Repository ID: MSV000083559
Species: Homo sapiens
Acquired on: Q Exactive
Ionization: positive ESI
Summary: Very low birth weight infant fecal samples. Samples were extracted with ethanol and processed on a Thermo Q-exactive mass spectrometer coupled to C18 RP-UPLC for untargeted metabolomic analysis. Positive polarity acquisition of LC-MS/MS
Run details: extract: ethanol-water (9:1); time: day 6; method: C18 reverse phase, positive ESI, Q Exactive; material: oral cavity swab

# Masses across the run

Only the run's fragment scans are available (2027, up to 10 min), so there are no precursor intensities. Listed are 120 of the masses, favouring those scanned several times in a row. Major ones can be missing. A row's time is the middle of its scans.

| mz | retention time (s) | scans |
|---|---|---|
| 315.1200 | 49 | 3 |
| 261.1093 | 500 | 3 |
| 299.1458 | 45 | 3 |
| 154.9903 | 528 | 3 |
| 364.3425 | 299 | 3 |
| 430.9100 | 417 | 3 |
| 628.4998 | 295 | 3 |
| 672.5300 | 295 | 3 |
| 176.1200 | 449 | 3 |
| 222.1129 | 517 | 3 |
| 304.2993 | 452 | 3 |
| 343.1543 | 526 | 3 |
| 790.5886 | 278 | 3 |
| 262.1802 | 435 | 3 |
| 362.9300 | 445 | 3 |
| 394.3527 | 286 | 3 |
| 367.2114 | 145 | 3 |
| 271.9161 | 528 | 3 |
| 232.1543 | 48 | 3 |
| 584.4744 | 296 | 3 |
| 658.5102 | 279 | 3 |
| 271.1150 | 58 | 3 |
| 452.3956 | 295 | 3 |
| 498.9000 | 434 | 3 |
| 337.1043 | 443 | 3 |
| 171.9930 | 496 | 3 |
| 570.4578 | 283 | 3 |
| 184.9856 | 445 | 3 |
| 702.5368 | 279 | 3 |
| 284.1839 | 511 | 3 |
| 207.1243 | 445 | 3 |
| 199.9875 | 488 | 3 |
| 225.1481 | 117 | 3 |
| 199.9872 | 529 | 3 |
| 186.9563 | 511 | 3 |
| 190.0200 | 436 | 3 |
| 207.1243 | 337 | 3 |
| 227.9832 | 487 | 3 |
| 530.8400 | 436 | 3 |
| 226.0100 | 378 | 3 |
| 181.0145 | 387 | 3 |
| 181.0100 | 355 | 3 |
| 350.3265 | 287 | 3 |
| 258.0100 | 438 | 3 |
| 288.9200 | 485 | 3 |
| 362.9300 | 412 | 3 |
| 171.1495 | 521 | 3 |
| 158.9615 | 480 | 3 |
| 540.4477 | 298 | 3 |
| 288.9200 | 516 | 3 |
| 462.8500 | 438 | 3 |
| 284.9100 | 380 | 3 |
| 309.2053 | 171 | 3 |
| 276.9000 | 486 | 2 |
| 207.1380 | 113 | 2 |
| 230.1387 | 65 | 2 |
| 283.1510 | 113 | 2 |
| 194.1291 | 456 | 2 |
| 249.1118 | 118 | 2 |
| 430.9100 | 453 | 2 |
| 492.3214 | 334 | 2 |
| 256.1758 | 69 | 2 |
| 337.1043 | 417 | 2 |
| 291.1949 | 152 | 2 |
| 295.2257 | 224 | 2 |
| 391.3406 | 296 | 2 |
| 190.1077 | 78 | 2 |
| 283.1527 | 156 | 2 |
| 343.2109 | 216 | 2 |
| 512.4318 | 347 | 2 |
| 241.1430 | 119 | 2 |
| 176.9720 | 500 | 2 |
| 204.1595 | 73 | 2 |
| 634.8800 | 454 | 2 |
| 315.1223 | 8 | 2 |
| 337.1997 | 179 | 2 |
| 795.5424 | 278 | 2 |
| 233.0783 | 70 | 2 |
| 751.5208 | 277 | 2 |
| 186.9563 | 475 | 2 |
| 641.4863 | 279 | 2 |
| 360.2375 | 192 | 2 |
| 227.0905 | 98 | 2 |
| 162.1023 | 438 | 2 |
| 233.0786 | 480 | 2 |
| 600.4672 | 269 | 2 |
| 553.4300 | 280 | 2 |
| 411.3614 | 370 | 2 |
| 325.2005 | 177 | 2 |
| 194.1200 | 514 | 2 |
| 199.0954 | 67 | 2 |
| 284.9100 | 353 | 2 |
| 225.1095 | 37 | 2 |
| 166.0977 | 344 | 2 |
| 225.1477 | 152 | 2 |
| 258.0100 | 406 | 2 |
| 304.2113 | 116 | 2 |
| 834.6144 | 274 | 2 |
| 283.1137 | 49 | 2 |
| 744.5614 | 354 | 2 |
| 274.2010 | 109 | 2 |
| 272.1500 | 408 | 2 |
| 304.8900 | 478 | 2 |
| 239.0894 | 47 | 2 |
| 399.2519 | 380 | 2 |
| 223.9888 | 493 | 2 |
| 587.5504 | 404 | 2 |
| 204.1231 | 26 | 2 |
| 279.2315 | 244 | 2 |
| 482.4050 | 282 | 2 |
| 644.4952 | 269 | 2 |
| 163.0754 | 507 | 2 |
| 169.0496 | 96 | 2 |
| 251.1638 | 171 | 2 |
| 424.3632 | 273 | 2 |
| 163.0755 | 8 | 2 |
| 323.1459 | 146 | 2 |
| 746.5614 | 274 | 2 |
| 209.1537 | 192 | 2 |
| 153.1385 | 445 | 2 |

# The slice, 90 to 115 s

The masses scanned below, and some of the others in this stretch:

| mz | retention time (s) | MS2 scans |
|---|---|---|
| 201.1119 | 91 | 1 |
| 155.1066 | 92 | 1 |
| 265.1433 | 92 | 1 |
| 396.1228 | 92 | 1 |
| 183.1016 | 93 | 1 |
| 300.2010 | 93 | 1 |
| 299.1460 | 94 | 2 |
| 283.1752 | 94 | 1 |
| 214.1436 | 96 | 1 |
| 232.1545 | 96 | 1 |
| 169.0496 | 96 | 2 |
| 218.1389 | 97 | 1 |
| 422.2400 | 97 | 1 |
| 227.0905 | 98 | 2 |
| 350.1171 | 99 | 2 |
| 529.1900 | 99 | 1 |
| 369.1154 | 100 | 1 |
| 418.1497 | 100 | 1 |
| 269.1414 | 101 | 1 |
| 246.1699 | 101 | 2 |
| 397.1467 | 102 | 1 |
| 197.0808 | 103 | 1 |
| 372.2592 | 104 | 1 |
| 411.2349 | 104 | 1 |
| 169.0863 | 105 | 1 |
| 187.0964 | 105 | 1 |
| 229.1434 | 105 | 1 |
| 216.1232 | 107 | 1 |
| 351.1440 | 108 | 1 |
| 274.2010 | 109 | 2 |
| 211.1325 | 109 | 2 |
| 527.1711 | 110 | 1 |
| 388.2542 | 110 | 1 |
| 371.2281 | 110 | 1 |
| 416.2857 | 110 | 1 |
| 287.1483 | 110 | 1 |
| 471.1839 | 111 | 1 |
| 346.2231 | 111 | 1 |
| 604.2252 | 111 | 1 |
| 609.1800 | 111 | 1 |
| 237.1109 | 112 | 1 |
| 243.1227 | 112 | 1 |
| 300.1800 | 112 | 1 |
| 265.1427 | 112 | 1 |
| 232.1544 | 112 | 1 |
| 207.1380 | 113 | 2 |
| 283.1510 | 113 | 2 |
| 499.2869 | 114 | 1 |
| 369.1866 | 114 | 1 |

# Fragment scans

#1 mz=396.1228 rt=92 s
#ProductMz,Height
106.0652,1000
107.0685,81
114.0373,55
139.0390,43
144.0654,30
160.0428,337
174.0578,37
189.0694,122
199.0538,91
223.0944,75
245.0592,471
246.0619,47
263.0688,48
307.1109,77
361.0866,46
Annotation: C17H22N3O6S+; most likely C17H21N3O6S as [M+H]+. No structure assigned. Class: Carboxylic acids and derivatives.
Ranked candidates for C17H21N3O6S [M+H]+: CC1(C)SC(C(NC(=O)C(N)c2ccccc2)C(=O)O)N(C=O)C1C(=O)O 0.30; CC1(C)SC(C(NC(=O)C(NC=O)c2ccccc2)C(=O)O)NC1C(=O)O (in silico) 0.06; not listed 0.64
Assigned peaks: 106.0652 = C7H8N+; 114.0373 = C5H8NS+; 139.0390 = C7H7O3+; 160.0428 = C6H10NO2S+; 245.0592 = C9H13N2O4S+ (loss of C8H9NO2); 263.0688 = C9H15N2O5S+ (loss of C8H7NO); 307.1109 = C15H19N2O3S+ (loss of C2H3NO3); 361.0866 = C17H17N2O5S+ (loss of H2O + NH3)

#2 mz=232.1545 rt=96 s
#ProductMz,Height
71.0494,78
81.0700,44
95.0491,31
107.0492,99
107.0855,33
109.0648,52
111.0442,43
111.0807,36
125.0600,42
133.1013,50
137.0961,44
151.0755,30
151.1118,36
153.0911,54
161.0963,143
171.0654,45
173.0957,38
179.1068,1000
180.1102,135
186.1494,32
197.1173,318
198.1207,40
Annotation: C11H22NO4+; most likely C11H18O4 as [M+NH4]+. No structure assigned.
Assigned peaks: 71.0494 = C4H7O+ (loss of C7H15NO3); 81.0700 = C6H9+ (loss of C5H13NO4); 107.0492 = C7H7O+; 109.0648 = C7H9O+; 111.0442 = C6H7O2+; 125.0600 = C7H9O2+; 133.1013 = C10H13+; 137.0961 = C9H13O+; 153.0911 = C9H13O2+; 161.0963 = C11H13O+; 179.1068 = C11H15O2+ (loss of 2 H2O + NH3); 197.1173 = C11H17O3+ (loss of H2O + NH3)

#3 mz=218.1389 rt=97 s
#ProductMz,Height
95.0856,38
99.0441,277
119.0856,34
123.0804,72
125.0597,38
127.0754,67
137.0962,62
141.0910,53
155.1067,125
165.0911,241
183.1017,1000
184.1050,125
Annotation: C10H20NO4+; most likely C10H16O4 as [M+NH4]+. No structure assigned.
Ranked candidates for C10H16O4 [M+NH4]+: 6,9-dioxo-decanoic acid, CC(=O)CCC(=O)CCCCC(=O)O 0.18; not listed 0.82
Assigned peaks: 99.0441 = C5H7O2+ (loss of C5H13NO2); 123.0804 = C8H11O+; 127.0754 = C7H11O2+ (loss of C3H9NO2); 137.0962 = C9H13O+; 141.0910 = C8H13O2+ (loss of C2H7NO2); 155.1067 = C9H15O2+ (loss of CH5NO2); 165.0911 = C10H13O2+ (loss of 2 H2O + NH3); 183.1017 = C10H15O3+ (loss of H2O + NH3)

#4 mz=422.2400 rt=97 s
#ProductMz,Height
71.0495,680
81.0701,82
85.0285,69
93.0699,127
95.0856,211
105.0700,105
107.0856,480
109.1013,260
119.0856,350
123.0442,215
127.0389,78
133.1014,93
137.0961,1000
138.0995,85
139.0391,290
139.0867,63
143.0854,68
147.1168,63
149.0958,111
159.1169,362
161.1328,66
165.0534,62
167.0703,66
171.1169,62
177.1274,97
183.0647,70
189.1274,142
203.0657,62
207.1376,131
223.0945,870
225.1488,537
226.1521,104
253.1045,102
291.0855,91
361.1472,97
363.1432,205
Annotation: Fragments with one fitting formula: 171.1169 C13H15+, 161.1328 C12H17+, 159.1169 C12H15+, 147.1168 C11H15+, 143.0854 C11H11+, 133.1014 C10H13+, 119.0856 C9H11+, 109.1013 C8H13+, 107.0856 C8H11+, 105.0700 C8H9+, 95.0856 C7H11+, 93.0699 C7H9+, 85.0285 C4H5O2+, 81.0701 C6H9+.

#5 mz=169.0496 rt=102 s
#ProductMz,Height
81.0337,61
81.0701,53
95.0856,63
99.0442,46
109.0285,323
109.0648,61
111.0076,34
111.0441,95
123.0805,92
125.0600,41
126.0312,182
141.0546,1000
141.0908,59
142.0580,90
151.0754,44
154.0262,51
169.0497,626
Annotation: C8H9O4+; most likely C8H8O4 as [M+H]+. No structure assigned.
Assigned peaks: 81.0337 = C5H5O+ (loss of C3H4O3); 81.0701 = C6H9+ (loss of C2O4); 99.0442 = C5H7O2+ (loss of C3H2O2); 109.0285 = C6H5O2+ (loss of C2H4O2); 111.0441 = C6H7O2+ (loss of C2H2O2); 125.0600 = C7H9O2+ (loss of CO2); 126.0312 = C6H6O3+•; 141.0546 = C7H9O3+ (loss of CO); 169.0497 = C8H9O4+ (precursor)

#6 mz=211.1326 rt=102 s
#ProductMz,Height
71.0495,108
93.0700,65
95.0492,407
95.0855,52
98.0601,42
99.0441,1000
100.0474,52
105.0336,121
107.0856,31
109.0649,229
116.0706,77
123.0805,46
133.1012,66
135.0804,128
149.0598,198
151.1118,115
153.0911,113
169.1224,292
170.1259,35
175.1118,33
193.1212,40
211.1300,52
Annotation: Ion formula C12H19O3+; adduct and structure open.
Assigned peaks: 71.0495 = C4H7O+ (loss of C8H12O2); 93.0700 = C7H9+ (loss of C5H10O3); 95.0492 = C6H7O+ (loss of C6H12O2); 95.0855 = C7H11+ (loss of C5H8O3); 99.0441 = C5H7O2+ (loss of C7H12O); 105.0336 = C7H5O+; 109.0649 = C7H9O+ (loss of C5H10O2); 123.0805 = C8H11O+ (loss of C4H8O2); 133.1012 = C10H13+ (loss of C2H6O3); 135.0804 = C9H11O+ (loss of C3H8O2); 149.0598 = C9H9O2+; 151.1118 = C10H15O+ (loss of C2H4O2); 153.0911 = C9H13O2+ (loss of C3H6O); 169.1224 = C10H17O2+ (loss of C2H2O)

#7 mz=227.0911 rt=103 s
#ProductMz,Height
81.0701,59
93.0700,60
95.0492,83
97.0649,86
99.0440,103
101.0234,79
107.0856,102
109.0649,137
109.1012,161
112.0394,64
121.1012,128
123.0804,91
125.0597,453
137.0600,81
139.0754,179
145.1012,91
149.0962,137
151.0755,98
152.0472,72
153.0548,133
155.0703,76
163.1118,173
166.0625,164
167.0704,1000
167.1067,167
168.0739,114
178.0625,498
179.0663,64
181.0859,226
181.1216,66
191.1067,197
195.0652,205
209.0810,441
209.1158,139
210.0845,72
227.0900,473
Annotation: Ion formula C11H15O5+; adduct and structure open.
Assigned peaks: 81.0701 = C6H9+ (loss of C5H6O5); 93.0700 = C7H9+ (loss of C4H6O5); 95.0492 = C6H7O+ (loss of C5H8O4); 97.0649 = C6H9O+ (loss of C5H6O4); 99.0440 = C5H7O2+ (loss of C6H8O3); 101.0234 = C4H5O3+ (loss of C7H10O2); 107.0856 = C8H11+ (loss of C3H4O5); 109.0649 = C7H9O+ (loss of C4H6O4); 109.1012 = C8H13+ (loss of C3H2O5); 121.1012 = C9H13+ (loss of C2H2O5); 123.0804 = C8H11O+ (loss of C3H4O4); 125.0597 = C7H9O2+ (loss of C4H6O3); 137.0600 = C8H9O2+ (loss of C3H6O3); 139.0754 = C8H11O2+ (loss of C3H4O3); 149.0962 = C10H13O+ (loss of CH2O4); 151.0755 = C9H11O2+ (loss of C2H4O3); 153.0548 = C8H9O3+ (loss of C3H6O2); 155.0703 = C8H11O3+ (loss of C3H4O2); 166.0625 = C9H10O3+•; 167.0704 = C9H11O3+ (loss of C2H4O2); 178.0625 = C10H10O3+•; 181.0859 = C10H13O3+ (loss of CH2O2); 195.0652 = C10H11O4+ (loss of CH4O); 209.0810 = C11H13O4+ (loss of H2O); 227.0900 = C11H15O5+ (precursor)

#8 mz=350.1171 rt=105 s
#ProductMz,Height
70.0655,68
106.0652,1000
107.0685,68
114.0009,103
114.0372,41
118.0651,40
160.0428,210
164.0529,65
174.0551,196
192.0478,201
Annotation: Level 2: Ampicillin | C16H19N3O4S | [M+H]+ | CC1(C)SC2C(NC(=O)C(N)c3ccccc3)C(=O)N2C1C(=O)O.
Assigned peaks: 70.0655 = C4H8N+; 106.0652 = C7H8N+; 114.0009 = C4H4NOS+; 114.0372 = C5H8NS+; 118.0651 = C8H8N+; 160.0428 = C6H10NO2S+ (loss of C10H10N2O2); 164.0529 = C9H10NS+ (loss of C7H10N2O4); 174.0551 = C10H8NO2+ (loss of C6H12N2O2S); 192.0478 = C10H10NOS+ (loss of C6H10N2O3)

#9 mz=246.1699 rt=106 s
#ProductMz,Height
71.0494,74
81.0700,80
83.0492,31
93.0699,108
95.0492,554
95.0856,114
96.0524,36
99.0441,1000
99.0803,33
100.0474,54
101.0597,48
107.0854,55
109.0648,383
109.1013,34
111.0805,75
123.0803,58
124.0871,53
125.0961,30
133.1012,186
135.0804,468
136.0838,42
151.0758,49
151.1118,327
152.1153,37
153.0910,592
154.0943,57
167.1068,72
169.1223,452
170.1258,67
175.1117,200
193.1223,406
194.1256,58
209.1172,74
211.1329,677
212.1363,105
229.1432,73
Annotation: C12H24NO4+; most likely C12H20O4 as [M+NH4]+. No structure assigned.
Assigned peaks: 71.0494 = C4H7O+ (loss of C8H17NO3); 81.0700 = C6H9+ (loss of C6H15NO4); 93.0699 = C7H9+; 95.0492 = C6H7O+; 95.0856 = C7H11+ (loss of C5H13NO4); 99.0441 = C5H7O2+ (loss of C7H17NO2); 101.0597 = C5H9O2+ (loss of C7H15NO2); 107.0854 = C8H11+; 109.0648 = C7H9O+; 111.0805 = C7H11O+ (loss of C5H13NO3); 123.0803 = C8H11O+; 133.1012 = C10H13+; 135.0804 = C9H11O+; 151.0758 = C9H11O2+; 151.1118 = C10H15O+; 153.0910 = C9H13O2+; 167.1068 = C10H15O2+; 169.1223 = C10H17O2+ (loss of C2H7NO2); 175.1117 = C12H15O+; 193.1223 = C12H17O2+ (loss of 2 H2O + NH3); 211.1329 = C12H19O3+ (loss of H2O + NH3); 229.1432 = C12H21O4+ (loss of NH3)

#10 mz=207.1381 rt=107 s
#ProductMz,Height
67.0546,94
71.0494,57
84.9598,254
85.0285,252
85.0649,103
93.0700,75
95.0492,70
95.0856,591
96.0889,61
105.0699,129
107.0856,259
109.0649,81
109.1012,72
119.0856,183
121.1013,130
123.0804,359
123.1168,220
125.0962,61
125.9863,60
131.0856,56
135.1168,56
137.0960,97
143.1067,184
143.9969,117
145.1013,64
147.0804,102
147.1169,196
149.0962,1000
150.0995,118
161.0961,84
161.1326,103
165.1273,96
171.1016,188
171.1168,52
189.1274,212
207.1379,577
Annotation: Ion formula C13H19O2+; adduct and structure open.
Ranked candidates for C13H18O2 [M+H]+: 4-Oxo-b-ionone, CC(=O)C=CC1=C(C)C(=O)CCC1(C)C 0.08; 3,5,5-trimethyl-4-[(E)-3-oxobut-1-enyl]cyclohex-2-en-1-one, CC(=O)C=CC1C(C)=CC(=O)CC1(C)C 0.05; not listed 0.87
Assigned peaks: 67.0546 = C5H7+ (loss of C8H12O2); 71.0494 = C4H7O+ (loss of C9H12O); 85.0285 = C4H5O2+ (loss of C9H14); 85.0649 = C5H9O+ (loss of C8H10O); 93.0700 = C7H9+ (loss of C6H10O2); 95.0492 = C6H7O+ (loss of C7H12O); 95.0856 = C7H11+ (loss of C6H8O2); 105.0699 = C8H9+ (loss of C5H10O2); 107.0856 = C8H11+ (loss of C5H8O2); 109.0649 = C7H9O+ (loss of C6H10O); 109.1012 = C8H13+ (loss of C5H6O2); 119.0856 = C9H11+ (loss of C4H8O2); 121.1013 = C9H13+ (loss of C4H6O2); 123.0804 = C8H11O+ (loss of C5H8O); 123.1168 = C9H15+ (loss of C4H4O2); 125.0962 = C8H13O+ (loss of C5H6O); 131.0856 = C10H11+ (loss of C3H8O2); 135.1168 = C10H15+ (loss of C3H4O2); 137.0960 = C9H13O+ (loss of C4H6O); 143.1067 = C8H15O2+ (loss of C5H4); 145.1013 = C11H13+ (loss of C2H6O2); 147.0804 = C10H11O+ (loss of C3H8O); 147.1169 = C11H15+ (loss of C2H4O2); 149.0962 = C10H13O+ (loss of C3H6O); 161.0961 = C11H13O+ (loss of C2H6O); 161.1326 = C12H17+ (loss of CH2O2); 165.1273 = C11H17O+ (loss of C2H2O); 171.1168 = C13H15+ (loss of 2 H2O); 189.1274 = C13H17O+ (loss of H2O); 207.1379 = C13H19O2+ (precursor)

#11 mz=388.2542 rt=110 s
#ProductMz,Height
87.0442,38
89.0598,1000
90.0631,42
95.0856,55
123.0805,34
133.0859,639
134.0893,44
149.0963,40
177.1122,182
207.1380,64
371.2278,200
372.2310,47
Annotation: Likely Octaethylene glycol, OCCOCCOCCOCCOCCOCCOCCOCCO (C16H34O9, [M+NH4]+). Class: Organooxygen compounds.
Ranked candidates for C16H34O9 [M+NH4]+: Octaethylene glycol, OCCOCCOCCOCCOCCOCCOCCOCCO 0.89; not listed 0.11
Assigned peaks: 89.0598 = C4H9O2+; 95.0856 = C7H11+; 133.0859 = C6H13O3+; 149.0963 = C10H13O+; 177.1122 = C8H17O4+; 207.1380 = C13H19O2+; 371.2278 = C16H35O9+ (loss of NH3)

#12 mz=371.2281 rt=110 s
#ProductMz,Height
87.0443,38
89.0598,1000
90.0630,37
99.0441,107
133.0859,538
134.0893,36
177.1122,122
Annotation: Comes out with scan 11, and together they fit one molecule, C16H34O9, as [M+NH4]+ there and [M+H]+ here. Octaethylene glycol, OCCOCCOCCOCCOCCOCCOCCOCCO; C16H34O9, [M+H]+. No standard was run. Class: Organooxygen compounds.
Ranked candidates for C16H34O9 [M+H]+: Octaethylene glycol, OCCOCCOCCOCCOCCOCCOCCOCCO 0.91; not listed 0.09
Assigned peaks: 89.0598 = C4H9O2+; 99.0441 = C5H7O2+; 133.0859 = C6H13O3+; 177.1122 = C8H17O4+ (loss of C8H18O5)

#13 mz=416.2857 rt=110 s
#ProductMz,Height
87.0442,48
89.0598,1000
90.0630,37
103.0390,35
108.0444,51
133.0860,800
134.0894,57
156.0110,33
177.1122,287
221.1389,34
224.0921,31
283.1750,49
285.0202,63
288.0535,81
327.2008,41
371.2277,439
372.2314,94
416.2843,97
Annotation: C18H42NO9+; most likely C18H38O9 as [M+NH4]+. No structure assigned.
Ranked candidates for C18H38O9 [M+NH4]+: 3,6,9,12,15,18,21,24-octaoxahexacosan-1-ol, CCOCCOCCOCCOCCOCCOCCOCCOCCO 0.41; not listed 0.59
Assigned peaks: 87.0442 = C4H7O2+; 89.0598 = C4H9O2+; 133.0860 = C6H13O3+; 177.1122 = C8H17O4+; 283.1750 = C12H27O7+ (loss of C6H15NO2); 327.2008 = C14H31O8+ (loss of C4H11NO); 371.2277 = C16H35O9+ (loss of C2H7N); 416.2843 = C18H42NO9+ (precursor)

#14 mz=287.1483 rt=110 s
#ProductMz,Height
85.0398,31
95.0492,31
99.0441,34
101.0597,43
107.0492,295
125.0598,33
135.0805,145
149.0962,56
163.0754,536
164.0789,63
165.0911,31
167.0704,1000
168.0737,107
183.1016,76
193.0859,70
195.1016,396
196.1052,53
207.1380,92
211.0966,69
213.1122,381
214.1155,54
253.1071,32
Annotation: C14H23O6+; most likely C14H22O6 as [M+H]+. No structure assigned.
Ranked candidates for C14H22O6 [M+H]+: COc1cc(CCCO)cc(OC)c1OC(CO)CO 0.14; not listed 0.86
Assigned peaks: 101.0597 = C5H9O2+ (loss of C9H14O4); 107.0492 = C7H7O+ (loss of C7H16O5); 135.0805 = C9H11O+ (loss of C5H12O5); 149.0962 = C10H13O+ (loss of C4H10O5); 167.0704 = C9H11O3+ (loss of C5H12O3); 183.1016 = C10H15O3+ (loss of C4H8O3); 193.0859 = C11H13O3+; 195.1016 = C11H15O3+ (loss of C3H8O3); 207.1380 = C13H19O2+ (loss of CH4O4); 211.0966 = C11H15O4+ (loss of C3H8O2); 213.1122 = C11H17O4+ (loss of C3H6O2)

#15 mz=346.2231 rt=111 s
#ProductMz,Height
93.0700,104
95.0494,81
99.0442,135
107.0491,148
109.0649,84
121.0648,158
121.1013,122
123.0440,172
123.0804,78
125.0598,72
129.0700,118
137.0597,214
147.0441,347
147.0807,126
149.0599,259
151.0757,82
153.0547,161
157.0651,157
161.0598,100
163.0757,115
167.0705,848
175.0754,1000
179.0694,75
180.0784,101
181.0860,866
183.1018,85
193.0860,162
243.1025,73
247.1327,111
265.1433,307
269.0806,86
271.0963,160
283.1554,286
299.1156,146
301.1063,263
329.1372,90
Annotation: Likely calcium adduct ion: CaC12H35N4O3Na+.

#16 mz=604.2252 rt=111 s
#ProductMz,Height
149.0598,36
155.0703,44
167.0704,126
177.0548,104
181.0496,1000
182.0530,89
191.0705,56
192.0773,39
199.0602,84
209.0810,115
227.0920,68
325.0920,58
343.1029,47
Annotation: C26H38NO15+; most likely C26H34O15 as [M+NH4]+. No structure assigned. This scan alone may not settle the call.
Ranked candidates for C26H34O15 [M+NH4]+: COc1cc(C(=O)OCC2OC(OC(CO)C(O)c3cc(OC)c(O)c(OC)c3)C(O)C(O)C2O)cc(OC)c1O 0.24; COc1cc(C(=O)OCC2OC(Oc3c(OC)cc(C(O)C(O)CO)cc3OC)C(O)C(O)C2O)cc(OC)c1O (in silico) 0.03; not listed 0.73
Assigned peaks: 155.0703 = C8H11O3+; 167.0704 = C9H11O3+; 177.0548 = C10H9O3+; 181.0496 = C9H9O4+; 191.0705 = C11H11O3+; 199.0602 = C9H11O5+; 209.0810 = C11H13O4+; 227.0920 = C11H15O5+; 325.0920 = C15H17O8+; 343.1029 = C15H19O9+

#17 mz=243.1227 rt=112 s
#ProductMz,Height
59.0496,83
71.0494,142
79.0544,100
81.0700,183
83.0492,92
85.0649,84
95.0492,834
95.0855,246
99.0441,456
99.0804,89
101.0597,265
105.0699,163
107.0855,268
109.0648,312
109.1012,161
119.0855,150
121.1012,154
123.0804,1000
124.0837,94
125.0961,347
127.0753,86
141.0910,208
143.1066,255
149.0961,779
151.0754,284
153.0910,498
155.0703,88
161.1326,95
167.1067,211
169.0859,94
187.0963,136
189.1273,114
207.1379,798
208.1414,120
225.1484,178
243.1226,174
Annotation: C12H19O5+; most likely C12H18O5 as [M+H]+. No structure assigned.
Assigned peaks: 59.0496 = C3H7O+ (loss of C9H12O4); 71.0494 = C4H7O+ (loss of C8H12O4); 79.0544 = C6H7+ (loss of C6H12O5); 81.0700 = C6H9+ (loss of C6H10O5); 83.0492 = C5H7O+ (loss of C7H12O4); 85.0649 = C5H9O+ (loss of C7H10O4); 95.0492 = C6H7O+ (loss of C6H12O4); 95.0855 = C7H11+ (loss of C5H8O5); 99.0441 = C5H7O2+ (loss of C7H12O3); 99.0804 = C6H11O+ (loss of C6H8O4); 101.0597 = C5H9O2+ (loss of C7H10O3); 105.0699 = C8H9+ (loss of C4H10O5); 107.0855 = C8H11+ (loss of C4H8O5); 109.0648 = C7H9O+ (loss of C5H10O4); 109.1012 = C8H13+ (loss of C4H6O5); 119.0855 = C9H11+ (loss of C3H8O5); 121.1012 = C9H13+ (loss of C3H6O5); 123.0804 = C8H11O+ (loss of C4H8O4); 125.0961 = C8H13O+ (loss of C4H6O4); 127.0753 = C7H11O2+ (loss of C5H8O3); 141.0910 = C8H13O2+ (loss of C4H6O3); 143.1066 = C8H15O2+ (loss of C4H4O3); 149.0961 = C10H13O+ (loss of C2H6O4); 151.0754 = C9H11O2+ (loss of C3H8O3); 153.0910 = C9H13O2+ (loss of C3H6O3); 155.0703 = C8H11O3+ (loss of C4H8O2); 167.1067 = C10H15O2+ (loss of C2H4O3); 169.0859 = C9H13O3+ (loss of C3H6O2); 187.0963 = C9H15O4+ (loss of C3H4O); 243.1226 = C12H19O5+ (precursor)

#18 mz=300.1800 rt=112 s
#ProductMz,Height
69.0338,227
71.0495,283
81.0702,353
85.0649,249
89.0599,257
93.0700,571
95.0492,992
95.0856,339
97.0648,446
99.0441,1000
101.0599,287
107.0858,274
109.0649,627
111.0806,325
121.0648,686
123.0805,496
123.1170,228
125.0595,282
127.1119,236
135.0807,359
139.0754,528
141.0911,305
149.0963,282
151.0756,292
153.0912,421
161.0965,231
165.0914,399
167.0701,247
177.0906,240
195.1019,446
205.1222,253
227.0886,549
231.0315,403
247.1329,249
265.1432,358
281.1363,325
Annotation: Tentative composition C15H26NO5+.
Assigned peaks: 69.0338 = C4H5O+; 71.0495 = C4H7O+; 81.0702 = C6H9+; 85.0649 = C5H9O+; 89.0599 = C4H9O2+; 93.0700 = C7H9+; 95.0492 = C6H7O+; 95.0856 = C7H11+; 97.0648 = C6H9O+; 99.0441 = C5H7O2+; 101.0599 = C5H9O2+ (loss of C10H17NO3); 107.0858 = C8H11+ (loss of C7H15NO5); 109.0649 = C7H9O+ (loss of C8H17NO4); 111.0806 = C7H11O+ (loss of C8H15NO4); 121.0648 = C8H9O+ (loss of C7H17NO4); 123.0805 = C8H11O+ (loss of C7H15NO4); 123.1170 = C9H15+ (loss of C6H11NO5); 125.0595 = C7H9O2+ (loss of C8H17NO3); 127.1119 = C8H15O+ (loss of C7H11NO4); 135.0807 = C9H11O+ (loss of C6H15NO4); 139.0754 = C8H11O2+ (loss of C7H15NO3); 141.0911 = C8H13O2+ (loss of C7H13NO3); 149.0963 = C10H13O+ (loss of C5H13NO4); 151.0756 = C9H11O2+ (loss of C6H15NO3); 153.0912 = C9H13O2+ (loss of C6H13NO3); 161.0965 = C11H13O+; 165.0914 = C10H13O2+ (loss of C5H13NO3); 167.0701 = C9H11O3+ (loss of C6H15NO2); 195.1019 = C11H15O3+ (loss of C4H11NO2); 205.1222 = C13H17O2+; 247.1329 = C15H19O3+ (loss of 2 H2O + NH3); 265.1432 = C15H21O4+ (loss of H2O + NH3)

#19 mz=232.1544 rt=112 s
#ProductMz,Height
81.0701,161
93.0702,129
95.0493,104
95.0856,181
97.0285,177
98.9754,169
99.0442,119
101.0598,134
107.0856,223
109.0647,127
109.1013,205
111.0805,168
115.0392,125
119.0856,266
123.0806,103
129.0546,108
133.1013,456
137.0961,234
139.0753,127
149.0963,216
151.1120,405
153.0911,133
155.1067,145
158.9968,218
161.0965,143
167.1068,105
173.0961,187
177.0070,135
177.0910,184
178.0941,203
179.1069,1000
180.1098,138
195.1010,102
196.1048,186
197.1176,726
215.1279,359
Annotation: C11H22NO4+; most likely C11H18O4 as [M+NH4]+. No structure assigned.
Assigned peaks: 81.0701 = C6H9+ (loss of C5H13NO4); 93.0702 = C7H9+; 95.0493 = C6H7O+; 95.0856 = C7H11+ (loss of C4H11NO4); 97.0285 = C5H5O2+; 99.0442 = C5H7O2+ (loss of C6H15NO2); 101.0598 = C5H9O2+ (loss of C6H13NO2); 107.0856 = C8H11+; 109.0647 = C7H9O+; 109.1013 = C8H13+ (loss of C3H9NO4); 111.0805 = C7H11O+ (loss of C4H11NO3); 115.0392 = C5H7O3+ (loss of C6H15NO); 119.0856 = C9H11+; 123.0806 = C8H11O+; 129.0546 = C6H9O3+ (loss of C5H13NO); 133.1013 = C10H13+; 137.0961 = C9H13O+; 139.0753 = C8H11O2+; 149.0963 = C10H13O+; 151.1120 = C10H15O+; 153.0911 = C9H13O2+; 155.1067 = C9H15O2+ (loss of C2H7NO2); 161.0965 = C11H13O+; 167.1068 = C10H15O2+; 179.1069 = C11H15O2+ (loss of 2 H2O + NH3); 197.1176 = C11H17O3+ (loss of H2O + NH3); 215.1279 = C11H19O4+ (loss of NH3)

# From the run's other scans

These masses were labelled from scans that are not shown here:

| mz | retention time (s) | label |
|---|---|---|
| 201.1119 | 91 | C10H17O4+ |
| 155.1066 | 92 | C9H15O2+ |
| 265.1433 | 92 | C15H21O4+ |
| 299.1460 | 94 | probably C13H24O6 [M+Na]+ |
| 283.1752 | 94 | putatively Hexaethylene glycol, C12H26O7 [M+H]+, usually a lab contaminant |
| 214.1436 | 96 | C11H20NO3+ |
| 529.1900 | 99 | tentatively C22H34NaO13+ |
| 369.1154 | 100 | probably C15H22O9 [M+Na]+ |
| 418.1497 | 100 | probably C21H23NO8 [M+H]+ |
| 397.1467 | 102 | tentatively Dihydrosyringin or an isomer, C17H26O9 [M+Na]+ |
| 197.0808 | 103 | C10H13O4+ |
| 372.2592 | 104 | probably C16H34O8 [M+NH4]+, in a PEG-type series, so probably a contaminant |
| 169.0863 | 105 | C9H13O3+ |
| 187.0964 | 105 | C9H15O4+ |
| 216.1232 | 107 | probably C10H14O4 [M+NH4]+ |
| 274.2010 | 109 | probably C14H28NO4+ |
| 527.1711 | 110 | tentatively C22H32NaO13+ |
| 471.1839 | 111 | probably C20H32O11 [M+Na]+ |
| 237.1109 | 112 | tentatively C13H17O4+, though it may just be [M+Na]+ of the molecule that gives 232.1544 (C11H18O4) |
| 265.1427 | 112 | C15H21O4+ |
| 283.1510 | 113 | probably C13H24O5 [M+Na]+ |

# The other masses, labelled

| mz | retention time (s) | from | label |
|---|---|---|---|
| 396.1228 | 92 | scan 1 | probably C17H21N3O6S [M+H]+ |
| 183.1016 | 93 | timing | probably [M+H-H2O]+ of the molecule that gives 218.1389 (C10H16O4) |
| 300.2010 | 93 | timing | probably [M+NH4]+ of the molecule that gives 283.1752 (putatively Hexaethylene glycol), usually a lab contaminant |
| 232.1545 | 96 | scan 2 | probably C11H18O4 [M+NH4]+ |
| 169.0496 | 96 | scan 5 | probably C8H8O4 [M+H]+ |
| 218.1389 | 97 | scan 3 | probably C10H16O4 [M+NH4]+ |
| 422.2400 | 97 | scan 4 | unlabelled |
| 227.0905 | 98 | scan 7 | C11H15O5+ |
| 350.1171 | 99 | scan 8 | putatively Ampicillin, C16H19N3O4S [M+H]+ |
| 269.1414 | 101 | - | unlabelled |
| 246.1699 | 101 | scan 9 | probably C12H20O4 [M+NH4]+ |
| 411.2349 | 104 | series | likely a PEG-type polymer or detergent, one of a series with steps of C2H4O |
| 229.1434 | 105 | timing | probably [M+H]+ of the molecule that gives 246.1699 (C12H20O4) |
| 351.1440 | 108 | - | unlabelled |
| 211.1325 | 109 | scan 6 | C12H19O3+ |
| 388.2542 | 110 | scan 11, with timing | probably [M+NH4]+ of the molecule that gives 371.2281 (Octaethylene glycol), usually a lab contaminant |
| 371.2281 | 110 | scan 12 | Octaethylene glycol, C16H34O9 [M+H]+, usually a lab contaminant |
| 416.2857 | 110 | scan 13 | probably C18H38O9 [M+NH4]+, in a PEG-type series, so probably a contaminant |
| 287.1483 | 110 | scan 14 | probably C14H22O6 [M+H]+ |
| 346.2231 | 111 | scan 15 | probably a calcium adduct ion |
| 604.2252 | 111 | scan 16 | probably C26H34O15 [M+NH4]+ |
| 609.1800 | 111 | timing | probably [M+Na]+ of the molecule that gives 604.2252 (C26H34O15) |
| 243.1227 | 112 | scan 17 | probably C12H18O5 [M+H]+ |
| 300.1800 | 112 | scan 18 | tentatively C15H26NO5+ |
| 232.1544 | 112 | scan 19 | probably C11H18O4 [M+NH4]+ |
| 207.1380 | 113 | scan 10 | C13H19O2+ |
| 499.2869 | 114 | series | likely a PEG-type polymer or detergent, one of a series with steps of C2H4O |
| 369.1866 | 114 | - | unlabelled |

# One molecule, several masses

- At 94 s, 2 masses probably come from one molecule, putatively Hexaethylene glycol (C12H26O7), usually a lab contaminant: 283.1752 [M+H]+ and 300.2010 [M+NH4]+.
- At 97 s, 2 masses probably come from one molecule, C10H16O4: 218.1389 [M+NH4]+ and 183.1016 [M+H-H2O]+.
- At 101 s, 2 masses probably come from one molecule, C12H20O4: 246.1699 [M+NH4]+ and 229.1434 [M+H]+.
- At 110 s, 2 masses probably come from one molecule, Octaethylene glycol (C16H34O9), usually a lab contaminant: 371.2281 [M+H]+ and 388.2542 [M+NH4]+.
- At 111 s, 2 masses probably come from one molecule, C26H34O15: 604.2252 [M+NH4]+ and 609.1800 [M+Na]+.